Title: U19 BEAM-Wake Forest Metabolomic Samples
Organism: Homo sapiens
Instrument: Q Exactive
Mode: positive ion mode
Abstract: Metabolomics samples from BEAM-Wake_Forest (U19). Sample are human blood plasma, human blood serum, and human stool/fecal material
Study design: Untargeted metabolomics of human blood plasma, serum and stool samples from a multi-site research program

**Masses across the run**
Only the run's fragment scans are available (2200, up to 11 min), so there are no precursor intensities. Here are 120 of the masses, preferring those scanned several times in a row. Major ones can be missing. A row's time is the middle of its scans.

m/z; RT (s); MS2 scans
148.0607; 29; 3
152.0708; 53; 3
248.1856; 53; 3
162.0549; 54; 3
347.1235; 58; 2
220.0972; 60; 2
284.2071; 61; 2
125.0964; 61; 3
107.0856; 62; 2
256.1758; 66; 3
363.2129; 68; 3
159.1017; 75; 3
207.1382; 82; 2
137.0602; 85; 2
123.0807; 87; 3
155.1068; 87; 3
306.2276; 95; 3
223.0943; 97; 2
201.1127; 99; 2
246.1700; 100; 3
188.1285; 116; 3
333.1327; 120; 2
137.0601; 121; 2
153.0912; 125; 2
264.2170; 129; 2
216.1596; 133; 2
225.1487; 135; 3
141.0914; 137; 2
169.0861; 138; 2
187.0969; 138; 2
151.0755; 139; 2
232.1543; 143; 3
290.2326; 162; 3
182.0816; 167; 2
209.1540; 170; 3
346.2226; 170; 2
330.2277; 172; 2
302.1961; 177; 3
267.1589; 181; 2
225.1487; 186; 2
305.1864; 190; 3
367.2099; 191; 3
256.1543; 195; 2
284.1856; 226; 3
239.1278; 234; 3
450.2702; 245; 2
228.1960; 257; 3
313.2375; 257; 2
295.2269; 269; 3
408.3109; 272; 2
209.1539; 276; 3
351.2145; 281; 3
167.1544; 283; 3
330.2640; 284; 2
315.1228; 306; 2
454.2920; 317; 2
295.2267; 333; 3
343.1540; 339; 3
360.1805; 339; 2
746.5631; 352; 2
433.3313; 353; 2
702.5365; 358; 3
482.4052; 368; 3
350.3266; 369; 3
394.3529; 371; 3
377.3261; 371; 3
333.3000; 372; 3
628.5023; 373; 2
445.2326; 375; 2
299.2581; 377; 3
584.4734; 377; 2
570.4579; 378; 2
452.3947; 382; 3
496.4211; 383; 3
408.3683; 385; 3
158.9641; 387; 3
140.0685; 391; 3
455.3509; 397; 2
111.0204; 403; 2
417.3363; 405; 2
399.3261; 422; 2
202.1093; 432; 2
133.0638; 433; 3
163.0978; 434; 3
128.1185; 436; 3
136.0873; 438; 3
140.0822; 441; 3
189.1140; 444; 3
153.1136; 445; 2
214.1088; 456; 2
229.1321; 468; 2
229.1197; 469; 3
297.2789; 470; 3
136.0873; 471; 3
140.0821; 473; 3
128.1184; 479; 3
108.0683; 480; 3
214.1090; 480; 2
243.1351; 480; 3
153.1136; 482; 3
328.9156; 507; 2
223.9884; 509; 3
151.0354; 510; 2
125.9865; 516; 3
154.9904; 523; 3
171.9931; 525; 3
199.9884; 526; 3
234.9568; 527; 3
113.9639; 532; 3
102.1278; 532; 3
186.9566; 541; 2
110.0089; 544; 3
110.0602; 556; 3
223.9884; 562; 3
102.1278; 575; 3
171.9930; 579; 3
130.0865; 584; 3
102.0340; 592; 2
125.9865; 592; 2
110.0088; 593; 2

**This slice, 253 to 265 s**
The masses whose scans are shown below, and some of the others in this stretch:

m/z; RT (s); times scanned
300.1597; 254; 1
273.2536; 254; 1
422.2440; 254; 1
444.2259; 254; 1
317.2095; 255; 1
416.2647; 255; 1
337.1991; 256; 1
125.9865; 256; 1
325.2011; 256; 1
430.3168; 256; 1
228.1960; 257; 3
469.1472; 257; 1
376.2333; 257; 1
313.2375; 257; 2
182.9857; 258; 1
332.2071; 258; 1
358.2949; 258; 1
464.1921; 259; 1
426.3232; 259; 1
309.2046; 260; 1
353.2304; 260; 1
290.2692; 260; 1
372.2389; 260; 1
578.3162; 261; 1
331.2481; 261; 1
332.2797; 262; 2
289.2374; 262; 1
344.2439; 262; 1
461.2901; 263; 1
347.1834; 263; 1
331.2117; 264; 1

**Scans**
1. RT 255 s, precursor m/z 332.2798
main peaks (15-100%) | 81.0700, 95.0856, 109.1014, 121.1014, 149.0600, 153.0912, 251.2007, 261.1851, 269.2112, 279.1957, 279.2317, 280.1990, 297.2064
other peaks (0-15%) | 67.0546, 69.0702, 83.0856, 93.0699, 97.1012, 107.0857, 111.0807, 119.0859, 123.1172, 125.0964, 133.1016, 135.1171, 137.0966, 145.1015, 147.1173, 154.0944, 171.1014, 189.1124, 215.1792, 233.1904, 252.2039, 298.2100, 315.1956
Ion formula C18H38NO4+; adduct and structure open. This scan alone may not settle the call. Confidence 0.97.
Assigned peaks:
  m/z 67.0546 C5H7+
  m/z 69.0702 C5H9+
  m/z 81.0700 C6H9+
  m/z 83.0856 C6H11+
  m/z 93.0699 C7H9+
  m/z 95.0856 C7H11+
  m/z 97.1012 C7H13+
  m/z 107.0857 C8H11+
  m/z 109.1014 C8H13+
  m/z 111.0807 C7H11O+
  m/z 119.0859 C9H11+
  m/z 121.1014 C9H13+
  m/z 123.1172 C9H15+
  m/z 125.0964 C8H13O+
  m/z 133.1016 C10H13+
  m/z 135.1171 C10H15+
  m/z 137.0966 C9H13O+
  m/z 145.1015 C11H13+
  m/z 147.1173 C11H15+
  m/z 153.0912 C9H13O2+
  m/z 171.1014 C9H15O3+
  m/z 189.1124 C9H17O4+
  m/z 215.1792 C16H23+
  m/z 233.1904 C16H25O+
  m/z 251.2007 C16H27O2+
  m/z 269.2112 C16H29O3+
  m/z 279.2317 C18H31O2+ (loss of 2 H2O + NH3)

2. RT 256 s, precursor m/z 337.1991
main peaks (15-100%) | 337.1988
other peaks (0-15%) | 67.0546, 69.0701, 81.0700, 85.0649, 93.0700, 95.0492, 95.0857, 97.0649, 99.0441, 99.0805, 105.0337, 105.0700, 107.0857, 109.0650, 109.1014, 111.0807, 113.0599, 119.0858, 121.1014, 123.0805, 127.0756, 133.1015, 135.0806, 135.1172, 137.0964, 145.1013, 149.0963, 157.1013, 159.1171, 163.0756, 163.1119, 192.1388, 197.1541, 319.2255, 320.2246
Ion formula probably C17H30NaO5+. Another ion of the same compound would help confirm this. Confidence 0.72.
Assigned peaks:
  m/z 67.0546 C5H7+
  m/z 69.0701 C5H9+
  m/z 81.0700 C6H9+
  m/z 85.0649 C5H9O+
  m/z 93.0700 C7H9+
  m/z 95.0492 C6H7O+
  m/z 95.0857 C7H11+
  m/z 97.0649 C6H9O+
  m/z 99.0441 C5H7O2+
  m/z 99.0805 C6H11O+
  m/z 105.0337 C7H5O+
  m/z 105.0700 C8H9+
  m/z 107.0857 C8H11+
  m/z 109.0650 C7H9O+
  m/z 109.1014 C8H13+
  m/z 111.0807 C7H11O+
  m/z 113.0599 C6H9O2+
  m/z 119.0858 C9H11+
  m/z 121.1014 C9H13+
  m/z 123.0805 C8H11O+
  m/z 127.0756 C7H11O2+
  m/z 133.1015 C10H13+
  m/z 135.0806 C9H11O+
  m/z 135.1172 C10H15+
  m/z 137.0964 C9H13O+
  m/z 145.1013 C11H13+
  m/z 149.0963 C10H13O+
  m/z 157.1013 C12H13+
  m/z 159.1171 C12H15+
  m/z 163.0756 C10H11O2+
  m/z 163.1119 C11H15O+
  m/z 197.1541 C12H21O2+
  m/z 337.1988 C17H30NaO5+ precursor

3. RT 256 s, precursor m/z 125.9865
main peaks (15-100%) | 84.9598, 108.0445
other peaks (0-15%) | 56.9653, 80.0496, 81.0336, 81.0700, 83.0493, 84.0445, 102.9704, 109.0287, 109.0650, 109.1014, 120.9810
Likely calcium adduct ion: CaC3H4NO2+. Confidence 0.65.

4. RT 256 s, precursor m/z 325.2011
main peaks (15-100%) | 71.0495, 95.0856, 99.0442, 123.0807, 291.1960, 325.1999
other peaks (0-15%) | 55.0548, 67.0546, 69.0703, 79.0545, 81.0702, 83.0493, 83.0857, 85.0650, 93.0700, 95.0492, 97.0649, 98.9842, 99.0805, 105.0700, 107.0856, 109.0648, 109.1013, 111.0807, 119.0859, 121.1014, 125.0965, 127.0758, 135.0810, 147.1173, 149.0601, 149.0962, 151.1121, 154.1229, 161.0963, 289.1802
Ion formula C18H29O5+; adduct and structure open. This scan alone may not settle the call. Confidence 0.97.
Assigned peaks:
  m/z 55.0548 C4H7+
  m/z 67.0546 C5H7+
  m/z 69.0703 C5H9+
  m/z 71.0495 C4H7O+
  m/z 79.0545 C6H7+
  m/z 81.0702 C6H9+
  m/z 83.0493 C5H7O+
  m/z 83.0857 C6H11+
  m/z 85.0650 C5H9O+
  m/z 93.0700 C7H9+
  m/z 95.0492 C6H7O+
  m/z 95.0856 C7H11+
  m/z 97.0649 C6H9O+
  m/z 99.0442 C5H7O2+
  m/z 99.0805 C6H11O+
  m/z 105.0700 C8H9+
  m/z 107.0856 C8H11+
  m/z 109.0648 C7H9O+
  m/z 109.1013 C8H13+
  m/z 111.0807 C7H11O+
  m/z 119.0859 C9H11+
  m/z 121.1014 C9H13+
  m/z 123.0807 C8H11O+
  m/z 125.0965 C8H13O+
  m/z 127.0758 C7H11O2+
  m/z 135.0810 C9H11O+
  m/z 147.1173 C11H15+
  m/z 149.0601 C9H9O2+
  m/z 149.0962 C10H13O+
  m/z 151.1121 C10H15O+
  m/z 161.0963 C11H13O+
  m/z 289.1802 C18H25O3+ (loss of 2 H2O)
  m/z 325.1999 C18H29O5+ precursor

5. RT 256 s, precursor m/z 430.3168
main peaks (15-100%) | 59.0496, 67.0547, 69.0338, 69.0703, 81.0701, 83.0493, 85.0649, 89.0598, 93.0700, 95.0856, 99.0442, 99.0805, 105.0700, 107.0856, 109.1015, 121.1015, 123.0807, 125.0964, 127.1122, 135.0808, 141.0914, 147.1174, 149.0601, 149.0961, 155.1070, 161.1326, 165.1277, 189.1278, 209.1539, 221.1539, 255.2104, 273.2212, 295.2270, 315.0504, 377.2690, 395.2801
C23H44NO6+; most likely C23H40O6 as [M+NH4]+. No structure assigned. Confidence 0.91.
Assigned peaks:
  m/z 59.0496 C3H7O+
  m/z 67.0547 C5H7+
  m/z 69.0338 C4H5O+
  m/z 69.0703 C5H9+
  m/z 81.0701 C6H9+
  m/z 83.0493 C5H7O+
  m/z 85.0649 C5H9O+
  m/z 93.0700 C7H9+
  m/z 95.0856 C7H11+
  m/z 99.0442 C5H7O2+
  m/z 99.0805 C6H11O+
  m/z 105.0700 C8H9+
  m/z 107.0856 C8H11+
  m/z 109.1015 C8H13+
  m/z 121.1015 C9H13+
  m/z 123.0807 C8H11O+
  m/z 125.0964 C8H13O+
  m/z 127.1122 C8H15O+
  m/z 135.0808 C9H11O+
  m/z 141.0914 C8H13O2+
  m/z 147.1174 C11H15+
  m/z 149.0601 C9H9O2+
  m/z 149.0961 C10H13O+
  m/z 155.1070 C9H15O2+
  m/z 161.1326 C12H17+
  m/z 165.1277 C11H17O+
  m/z 189.1278 C13H17O+
  m/z 209.1539 C13H21O2+
  m/z 221.1539 C14H21O2+
  m/z 295.2270 C18H31O3+
  m/z 377.2690 C23H37O4+ (loss of 2 H2O + NH3)
  m/z 395.2801 C23H39O5+ (loss of H2O + NH3)

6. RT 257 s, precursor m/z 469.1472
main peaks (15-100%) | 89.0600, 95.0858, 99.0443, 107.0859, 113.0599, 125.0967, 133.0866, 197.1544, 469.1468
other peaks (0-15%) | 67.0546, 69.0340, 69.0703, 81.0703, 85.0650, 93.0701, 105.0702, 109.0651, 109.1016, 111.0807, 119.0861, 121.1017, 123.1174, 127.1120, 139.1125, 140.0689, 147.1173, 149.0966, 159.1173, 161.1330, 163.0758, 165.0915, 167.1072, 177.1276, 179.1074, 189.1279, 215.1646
C23H26NaO9+; most likely C23H26O9 as [M+Na]+. No structure assigned. Another ion of the same compound would help confirm this. Confidence 0.81.
Assigned peaks:
  m/z 67.0546 C5H7+
  m/z 69.0340 C4H5O+
  m/z 69.0703 C5H9+
  m/z 81.0703 C6H9+
  m/z 85.0650 C5H9O+
  m/z 89.0600 C4H9O2+
  m/z 93.0701 C7H9+
  m/z 95.0858 C7H11+
  m/z 99.0443 C5H7O2+
  m/z 105.0702 C8H9+
  m/z 107.0859 C8H11+
  m/z 109.0651 C7H9O+
  m/z 109.1016 C8H13+
  m/z 111.0807 C7H11O+
  m/z 113.0599 C6H9O2+
  m/z 119.0861 C9H11+
  m/z 121.1017 C9H13+
  m/z 123.1174 C9H15+
  m/z 125.0967 C8H13O+
  m/z 127.1120 C8H15O+
  m/z 133.0866 C6H13O3+
  m/z 139.1125 C9H15O+
  m/z 147.1173 C11H15+
  m/z 149.0966 C10H13O+
  m/z 159.1173 C12H15+
  m/z 161.1330 C12H17+
  m/z 163.0758 C10H11O2+
  m/z 165.0915 C10H13O2+
  m/z 167.1072 C10H15O2+
  m/z 177.1276 C12H17O+
  m/z 179.1074 C11H15O2+
  m/z 189.1279 C13H17O+
  m/z 197.1544 C12H21O2+
  m/z 469.1468 C23H26NaO9+ precursor

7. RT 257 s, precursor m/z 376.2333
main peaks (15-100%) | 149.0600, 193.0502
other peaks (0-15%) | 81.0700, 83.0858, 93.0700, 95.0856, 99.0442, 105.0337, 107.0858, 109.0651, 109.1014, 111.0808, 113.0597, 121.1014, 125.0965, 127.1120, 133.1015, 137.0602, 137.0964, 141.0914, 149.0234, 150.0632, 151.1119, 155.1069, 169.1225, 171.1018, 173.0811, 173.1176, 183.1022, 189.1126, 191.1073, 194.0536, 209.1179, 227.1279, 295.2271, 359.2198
Ion formula probably C18H34NO7+. This scan alone may not settle the call. Confidence 0.75.
Assigned peaks:
  m/z 81.0700 C6H9+
  m/z 93.0700 C7H9+
  m/z 95.0856 C7H11+
  m/z 105.0337 C7H5O+
  m/z 107.0858 C8H11+
  m/z 109.1014 C8H13+
  m/z 113.0597 C6H9O2+
  m/z 121.1014 C9H13+
  m/z 125.0965 C8H13O+
  m/z 133.1015 C10H13+
  m/z 137.0602 C8H9O2+
  m/z 137.0964 C9H13O+
  m/z 141.0914 C8H13O2+
  m/z 149.0234 C8H5O3+
  m/z 149.0600 C9H9O2+
  m/z 151.1119 C10H15O+
  m/z 155.1069 C9H15O2+
  m/z 169.1225 C10H17O2+
  m/z 171.1018 C9H15O3+
  m/z 173.1176 C9H17O3+
  m/z 183.1022 C10H15O3+
  m/z 189.1126 C9H17O4+
  m/z 191.1073 C12H15O2+
  m/z 193.0502 C10H9O4+
  m/z 227.1279 C12H19O4+

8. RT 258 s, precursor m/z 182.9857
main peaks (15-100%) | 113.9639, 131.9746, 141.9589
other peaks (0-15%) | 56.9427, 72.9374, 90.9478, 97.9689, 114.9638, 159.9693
Reads as inorganic or metal-containing ion. Confidence 0.80.

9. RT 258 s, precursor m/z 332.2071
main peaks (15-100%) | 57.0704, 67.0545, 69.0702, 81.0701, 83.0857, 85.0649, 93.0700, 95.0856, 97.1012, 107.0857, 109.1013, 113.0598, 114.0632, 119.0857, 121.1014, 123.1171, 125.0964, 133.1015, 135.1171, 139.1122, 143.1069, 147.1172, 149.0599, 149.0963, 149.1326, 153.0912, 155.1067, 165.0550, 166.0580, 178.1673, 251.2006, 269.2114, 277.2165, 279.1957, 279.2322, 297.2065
Ion formula probably C16H30NO6+. This scan alone may not settle the call. Confidence 0.78.
Assigned peaks:
  m/z 57.0704 C4H9+
  m/z 67.0545 C5H7+
  m/z 69.0702 C5H9+
  m/z 81.0701 C6H9+
  m/z 83.0857 C6H11+
  m/z 85.0649 C5H9O+
  m/z 93.0700 C7H9+
  m/z 95.0856 C7H11+
  m/z 97.1012 C7H13+
  m/z 107.0857 C8H11+
  m/z 109.1013 C8H13+
  m/z 113.0598 C6H9O2+
  m/z 119.0857 C9H11+
  m/z 121.1014 C9H13+
  m/z 123.1171 C9H15+
  m/z 125.0964 C8H13O+
  m/z 133.1015 C10H13+
  m/z 135.1171 C10H15+
  m/z 139.1122 C9H15O+
  m/z 143.1069 C8H15O2+
  m/z 147.1172 C11H15+
  m/z 149.0599 C9H9O2+
  m/z 149.0963 C10H13O+
  m/z 149.1326 C11H17+
  m/z 153.0912 C9H13O2+
  m/z 155.1067 C9H15O2+
  m/z 165.0550 C9H9O3+

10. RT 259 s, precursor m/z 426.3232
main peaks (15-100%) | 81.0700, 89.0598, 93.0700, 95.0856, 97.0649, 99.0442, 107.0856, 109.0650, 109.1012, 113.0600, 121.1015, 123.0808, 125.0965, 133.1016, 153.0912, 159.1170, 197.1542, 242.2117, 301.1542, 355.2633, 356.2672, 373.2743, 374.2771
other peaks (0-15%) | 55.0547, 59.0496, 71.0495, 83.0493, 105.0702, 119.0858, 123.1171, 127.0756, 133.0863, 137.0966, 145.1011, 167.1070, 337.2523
C24H44NO5+; most likely C24H40O5 as [M+NH4]+. No structure assigned. This scan alone may not settle the call. Confidence 0.87.
Candidates for C24H40O5 [M+NH4]+, with the chance of each:
  4% CC(CCC(=O)O)C1CCC2C3CCC4CCC(O)C(O)(O)C4(C)C3CCC12C
  3% CC(CCC(=O)O)C1CC(O)C2C3CCC4CC(O)CCC4(C)C3C(O)CC12C
  3% avicholic acid, CC(CCC(=O)O)C1C(O)CC2C3C(O)CC4CC(O)CCC4(C)C3CCC21C
  90% something else
Assigned peaks:
  m/z 55.0547 C4H7+
  m/z 59.0496 C3H7O+
  m/z 71.0495 C4H7O+
  m/z 81.0700 C6H9+
  m/z 83.0493 C5H7O+
  m/z 93.0700 C7H9+
  m/z 95.0856 C7H11+
  m/z 97.0649 C6H9O+
  m/z 99.0442 C5H7O2+
  m/z 105.0702 C8H9+
  m/z 107.0856 C8H11+
  m/z 109.0650 C7H9O+
  m/z 109.1012 C8H13+
  m/z 113.0600 C6H9O2+
  m/z 119.0858 C9H11+
  m/z 121.1015 C9H13+
  m/z 123.0808 C8H11O+
  m/z 123.1171 C9H15+
  m/z 125.0965 C8H13O+
  m/z 127.0756 C7H11O2+
  m/z 133.1016 C10H13+
  m/z 137.0966 C9H13O+
  m/z 145.1011 C11H13+
  m/z 153.0912 C9H13O2+
  m/z 159.1170 C12H15+
  m/z 167.1070 C10H15O2+
  m/z 197.1542 C12H21O2+
  m/z 242.2117 C14H28NO2+
  m/z 337.2523 C24H33O+
  m/z 355.2633 C24H35O2+
  m/z 373.2743 C24H37O3+ (loss of 2 H2O + NH3)

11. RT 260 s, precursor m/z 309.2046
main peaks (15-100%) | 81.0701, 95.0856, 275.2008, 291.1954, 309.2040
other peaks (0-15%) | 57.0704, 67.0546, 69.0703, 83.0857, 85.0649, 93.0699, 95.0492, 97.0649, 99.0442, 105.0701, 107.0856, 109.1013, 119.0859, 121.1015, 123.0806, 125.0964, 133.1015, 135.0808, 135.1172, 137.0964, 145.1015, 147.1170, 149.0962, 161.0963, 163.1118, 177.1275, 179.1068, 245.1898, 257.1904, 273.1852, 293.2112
Precursor loses H2O to 291.1954, CH2O2 + H2O to 245.1898. Small ions: 163.1118 C11H15O+, 149.0962 C10H13O+, 147.1170 C11H15+, 145.1015 C11H13+, 137.0964 C9H13O+, 135.1172 C10H15+, 135.0808 C9H11O+, 133.1015 C10H13+, 125.0964 C8H13O+, 123.0806 C8H11O+, 121.1015 C9H13+, 119.0859 C9H11+, 109.1013 C8H13+, 107.0856 C8H11+, 105.0701 C8H9+, 99.0442 C5H7O2+, 97.0649 C6H9O+, 95.0856 C7H11+, 95.0492 C6H7O+, 93.0699 C7H9+, 85.0649 C5H9O+, 83.0857 C6H11+, 81.0701 C6H9+, 69.0703 C5H9+, 67.0546 C5H7+, 57.0704 C4H9+.

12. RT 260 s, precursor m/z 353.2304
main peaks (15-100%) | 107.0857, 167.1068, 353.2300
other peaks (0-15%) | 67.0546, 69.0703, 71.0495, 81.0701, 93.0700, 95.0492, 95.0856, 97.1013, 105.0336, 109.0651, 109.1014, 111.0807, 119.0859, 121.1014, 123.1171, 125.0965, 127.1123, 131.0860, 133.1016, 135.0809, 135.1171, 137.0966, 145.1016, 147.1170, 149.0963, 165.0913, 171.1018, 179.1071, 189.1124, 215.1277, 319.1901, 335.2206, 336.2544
Tentatively the lipid FA 18:1;O3 (C18H34O5, [M+Na]+). This scan alone may not settle the call. Confidence 0.53.
Assigned peaks:
  m/z 67.0546 C5H7+
  m/z 69.0703 C5H9+
  m/z 71.0495 C4H7O+
  m/z 81.0701 C6H9+
  m/z 93.0700 C7H9+
  m/z 95.0492 C6H7O+
  m/z 95.0856 C7H11+
  m/z 97.1013 C7H13+
  m/z 105.0336 C7H5O+
  m/z 107.0857 C8H11+
  m/z 109.0651 C7H9O+
  m/z 109.1014 C8H13+
  m/z 111.0807 C7H11O+
  m/z 119.0859 C9H11+
  m/z 121.1014 C9H13+
  m/z 123.1171 C9H15+
  m/z 125.0965 C8H13O+
  m/z 127.1123 C8H15O+
  m/z 131.0860 C10H11+
  m/z 133.1016 C10H13+
  m/z 135.0809 C9H11O+
  m/z 135.1171 C10H15+
  m/z 137.0966 C9H13O+
  m/z 145.1016 C11H13+
  m/z 147.1170 C11H15+
  m/z 149.0963 C10H13O+
  m/z 165.0913 C10H13O2+
  m/z 167.1068 C10H15O2+
  m/z 171.1018 C9H15O3+
  m/z 179.1071 C11H15O2+
  m/z 189.1124 C9H17O4+
  m/z 215.1277 C11H19O4+
  m/z 335.2206 C18H32NaO4+ (loss of H2O)
  m/z 353.2300 C18H34NaO5+ precursor

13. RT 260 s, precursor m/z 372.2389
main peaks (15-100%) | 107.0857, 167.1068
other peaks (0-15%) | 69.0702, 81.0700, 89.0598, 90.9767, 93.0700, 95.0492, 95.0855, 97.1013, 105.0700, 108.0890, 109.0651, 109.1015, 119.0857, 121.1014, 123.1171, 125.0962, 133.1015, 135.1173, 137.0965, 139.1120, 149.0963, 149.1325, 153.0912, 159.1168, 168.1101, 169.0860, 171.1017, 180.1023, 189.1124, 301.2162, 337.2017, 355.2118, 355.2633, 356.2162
C19H34NO6+; most likely C19H30O6 as [M+NH4]+. No structure assigned. Confidence 0.91.
Assigned peaks:
  m/z 81.0700 C6H9+
  m/z 93.0700 C7H9+
  m/z 95.0855 C7H11+
  m/z 107.0857 C8H11+
  m/z 109.1015 C8H13+
  m/z 121.1014 C9H13+
  m/z 125.0962 C8H13O+
  m/z 133.1015 C10H13+
  m/z 149.0963 C10H13O+
  m/z 159.1168 C12H15+
  m/z 167.1068 C10H15O2+
  m/z 171.1017 C9H15O3+
  m/z 189.1124 C9H17O4+
  m/z 355.2118 C19H31O6+ (loss of NH3)

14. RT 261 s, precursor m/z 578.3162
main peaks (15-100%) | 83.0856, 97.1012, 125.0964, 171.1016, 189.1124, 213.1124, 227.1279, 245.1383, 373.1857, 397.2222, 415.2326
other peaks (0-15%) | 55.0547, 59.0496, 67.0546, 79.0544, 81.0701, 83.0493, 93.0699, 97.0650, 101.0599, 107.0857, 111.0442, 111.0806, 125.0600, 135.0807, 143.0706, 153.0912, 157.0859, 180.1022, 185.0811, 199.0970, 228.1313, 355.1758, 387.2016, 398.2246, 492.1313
Ion formula probably C27H48NO12+.
Assigned peaks:
  m/z 55.0547 C4H7+
  m/z 59.0496 C3H7O+
  m/z 67.0546 C5H7+
  m/z 79.0544 C6H7+
  m/z 81.0701 C6H9+
  m/z 83.0493 C5H7O+
  m/z 83.0856 C6H11+
  m/z 93.0699 C7H9+
  m/z 97.0650 C6H9O+
  m/z 97.1012 C7H13+
  m/z 101.0599 C5H9O2+
  m/z 107.0857 C8H11+
  m/z 111.0442 C6H7O2+
  m/z 111.0806 C7H11O+
  m/z 125.0600 C7H9O2+
  m/z 125.0964 C8H13O+
  m/z 135.0807 C9H11O+
  m/z 143.0706 C7H11O3+
  m/z 153.0912 C9H13O2+
  m/z 157.0859 C8H13O3+
  m/z 171.1016 C9H15O3+
  m/z 180.1022 C10H14NO2+
  m/z 185.0811 C9H13O4+
  m/z 189.1124 C9H17O4+
  m/z 199.0970 C10H15O4+
  m/z 213.1124 C11H17O4+
  m/z 227.1279 C12H19O4+
  m/z 245.1383 C12H21O5+
  m/z 355.1758 C18H27O7+
  m/z 373.1857 C18H29O8+
  m/z 387.2016 C19H31O8+
  m/z 397.2222 C21H33O7+
  m/z 415.2326 C21H35O8+

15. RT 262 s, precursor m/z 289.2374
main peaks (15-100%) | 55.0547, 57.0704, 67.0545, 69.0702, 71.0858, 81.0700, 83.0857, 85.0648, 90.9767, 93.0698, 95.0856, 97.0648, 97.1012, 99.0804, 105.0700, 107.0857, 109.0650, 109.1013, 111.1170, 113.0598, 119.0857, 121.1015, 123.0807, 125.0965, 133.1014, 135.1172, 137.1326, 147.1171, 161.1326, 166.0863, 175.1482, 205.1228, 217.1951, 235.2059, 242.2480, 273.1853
C16H33O4+; most likely C16H32O4 as [M+H]+. No structure assigned. Confidence 0.96. Likely class: Fatty Acyls.
Candidates for C16H32O4 [M+H]+, with the chance of each:
  13% 10,16-dihydroxyhexadecanoic acid, O=C(O)CCCCCCCCC(O)CCCCCCO
  5% 9,16-dihydroxy-palmitic acid, O=C(O)CCCCCCCC(O)CCCCCCCO
  3% 11,16-dihydroxyhexadecanoic acid, O=C(O)CCCCCCCCCC(O)CCCCCO
  79% something else
Assigned peaks:
  m/z 55.0547 C4H7+
  m/z 57.0704 C4H9+
  m/z 67.0545 C5H7+
  m/z 69.0702 C5H9+
  m/z 71.0858 C5H11+
  m/z 81.0700 C6H9+
  m/z 83.0857 C6H11+
  m/z 85.0648 C5H9O+
  m/z 93.0698 C7H9+
  m/z 95.0856 C7H11+
  m/z 97.0648 C6H9O+
  m/z 97.1012 C7H13+
  m/z 99.0804 C6H11O+
  m/z 105.0700 C8H9+
  m/z 107.0857 C8H11+
  m/z 109.0650 C7H9O+
  m/z 109.1013 C8H13+
  m/z 111.1170 C8H15+
  m/z 113.0598 C6H9O2+
  m/z 119.0857 C9H11+
  m/z 121.1015 C9H13+
  m/z 123.0807 C8H11O+
  m/z 125.0965 C8H13O+
  m/z 133.1014 C10H13+
  m/z 135.1172 C10H15+
  m/z 137.1326 C10H17+
  m/z 147.1171 C11H15+
  m/z 175.1482 C13H19+
  m/z 217.1951 C16H25+
  m/z 235.2059 C16H27O+ (loss of 3 H2O)

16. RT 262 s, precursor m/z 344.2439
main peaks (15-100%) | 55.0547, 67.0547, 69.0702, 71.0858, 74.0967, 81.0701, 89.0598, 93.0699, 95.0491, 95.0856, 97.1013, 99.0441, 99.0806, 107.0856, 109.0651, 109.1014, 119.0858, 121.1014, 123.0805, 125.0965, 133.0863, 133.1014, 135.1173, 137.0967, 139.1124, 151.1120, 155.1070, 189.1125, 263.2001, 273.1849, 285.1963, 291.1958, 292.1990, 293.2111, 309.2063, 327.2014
Ion formula C18H34NO5+; adduct and structure open. This scan alone may not settle the call. Confidence 0.93.
Assigned peaks:
  m/z 55.0547 C4H7+
  m/z 67.0547 C5H7+
  m/z 69.0702 C5H9+
  m/z 71.0858 C5H11+
  m/z 81.0701 C6H9+
  m/z 93.0699 C7H9+
  m/z 95.0491 C6H7O+
  m/z 95.0856 C7H11+
  m/z 97.1013 C7H13+
  m/z 99.0441 C5H7O2+
  m/z 99.0806 C6H11O+
  m/z 107.0856 C8H11+
  m/z 109.0651 C7H9O+
  m/z 109.1014 C8H13+
  m/z 119.0858 C9H11+
  m/z 121.1014 C9H13+
  m/z 123.0805 C8H11O+
  m/z 125.0965 C8H13O+
  m/z 133.1014 C10H13+
  m/z 135.1173 C10H15+
  m/z 137.0967 C9H13O+
  m/z 139.1124 C9H15O+
  m/z 151.1120 C10H15O+
  m/z 155.1070 C9H15O2+
  m/z 189.1125 C9H17O4+
  m/z 263.2001 C17H27O2+
  m/z 273.1849 C18H25O2+
  m/z 291.1958 C18H27O3+ (loss of 2 H2O + NH3)
  m/z 309.2063 C18H29O4+ (loss of H2O + NH3)

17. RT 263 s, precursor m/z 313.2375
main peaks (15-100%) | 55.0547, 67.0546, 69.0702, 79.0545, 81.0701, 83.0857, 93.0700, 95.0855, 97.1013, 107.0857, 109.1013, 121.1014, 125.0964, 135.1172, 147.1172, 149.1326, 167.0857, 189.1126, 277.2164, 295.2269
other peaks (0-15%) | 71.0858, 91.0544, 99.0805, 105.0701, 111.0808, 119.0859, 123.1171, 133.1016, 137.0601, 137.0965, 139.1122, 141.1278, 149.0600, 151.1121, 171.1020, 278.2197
Ion formula C18H33O4+; adduct and structure open. Confidence 1.00.
Assigned peaks:
  m/z 55.0547 C4H7+
  m/z 67.0546 C5H7+
  m/z 69.0702 C5H9+
  m/z 71.0858 C5H11+
  m/z 79.0545 C6H7+
  m/z 81.0701 C6H9+
  m/z 83.0857 C6H11+
  m/z 91.0544 C7H7+
  m/z 93.0700 C7H9+
  m/z 95.0855 C7H11+
  m/z 97.1013 C7H13+
  m/z 99.0805 C6H11O+
  m/z 105.0701 C8H9+
  m/z 107.0857 C8H11+
  m/z 109.1013 C8H13+
  m/z 111.0808 C7H11O+
  m/z 119.0859 C9H11+
  m/z 121.1014 C9H13+
  m/z 123.1171 C9H15+
  m/z 125.0964 C8H13O+
  m/z 133.1016 C10H13+
  m/z 135.1172 C10H15+
  m/z 137.0601 C8H9O2+
  m/z 137.0965 C9H13O+
  m/z 139.1122 C9H15O+
  m/z 141.1278 C9H17O+
  m/z 147.1172 C11H15+
  m/z 149.0600 C9H9O2+
  m/z 149.1326 C11H17+
  m/z 151.1121 C10H15O+
  m/z 171.1020 C9H15O3+
  m/z 189.1126 C9H17O4+
  m/z 277.2164 C18H29O2+ (loss of 2 H2O)
  m/z 295.2269 C18H31O3+ (loss of H2O)

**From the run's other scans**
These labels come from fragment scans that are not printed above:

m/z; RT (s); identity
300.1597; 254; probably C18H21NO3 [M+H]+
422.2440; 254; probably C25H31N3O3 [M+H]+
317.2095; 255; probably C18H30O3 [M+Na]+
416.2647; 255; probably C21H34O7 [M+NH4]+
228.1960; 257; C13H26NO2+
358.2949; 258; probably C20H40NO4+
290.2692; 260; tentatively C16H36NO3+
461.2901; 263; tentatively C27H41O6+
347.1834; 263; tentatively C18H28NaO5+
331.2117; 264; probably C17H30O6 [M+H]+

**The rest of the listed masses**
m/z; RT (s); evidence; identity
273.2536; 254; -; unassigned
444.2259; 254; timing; probably [M+Na]+ of the molecule that gives 422.2440 (C25H31N3O3)
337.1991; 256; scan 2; tentatively C17H30NaO5+
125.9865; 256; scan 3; probably a calcium adduct ion
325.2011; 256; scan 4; probably C18H29O5+
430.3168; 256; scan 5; probably C23H40O6 [M+NH4]+
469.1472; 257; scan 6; probably C23H26O9 [M+Na]+
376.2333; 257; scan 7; tentatively C18H34NO7+
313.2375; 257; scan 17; C18H33O4+
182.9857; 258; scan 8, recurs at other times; probably an inorganic or metal-containing ion (perhaps background, or a peak's tail)
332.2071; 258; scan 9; tentatively C16H30NO6+
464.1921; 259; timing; probably [M+NH4]+ of the molecule that gives 469.1472 (C23H26O9)
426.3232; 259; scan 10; probably C24H40O5 [M+NH4]+
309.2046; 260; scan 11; unassigned
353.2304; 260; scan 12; tentatively FA 18:1;O3, C18H34O5 [M+Na]+
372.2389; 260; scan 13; probably C19H30O6 [M+NH4]+
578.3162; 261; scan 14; tentatively C27H48NO12+
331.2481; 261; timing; probably [M+H]+ of the molecule that gives 353.2304 (tentatively FA 18:1;O3)
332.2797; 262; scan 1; probably C18H38NO4+
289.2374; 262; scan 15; probably C16H32O4 [M+H]+
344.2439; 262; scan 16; probably C18H34NO5+

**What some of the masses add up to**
- At 254 s, 2 masses probably come from one molecule, C25H31N3O3: 422.2440 [M+H]+ and 444.2259 [M+Na]+.
- At 257 s, 2 masses probably come from one molecule, C23H26O9: 469.1472 [M+Na]+ and 464.1921 [M+NH4]+.
- At 260 s, 2 masses probably come from one molecule, tentatively FA 18:1;O3 (C18H34O5): 353.2304 [M+Na]+ and 331.2481 [M+H]+.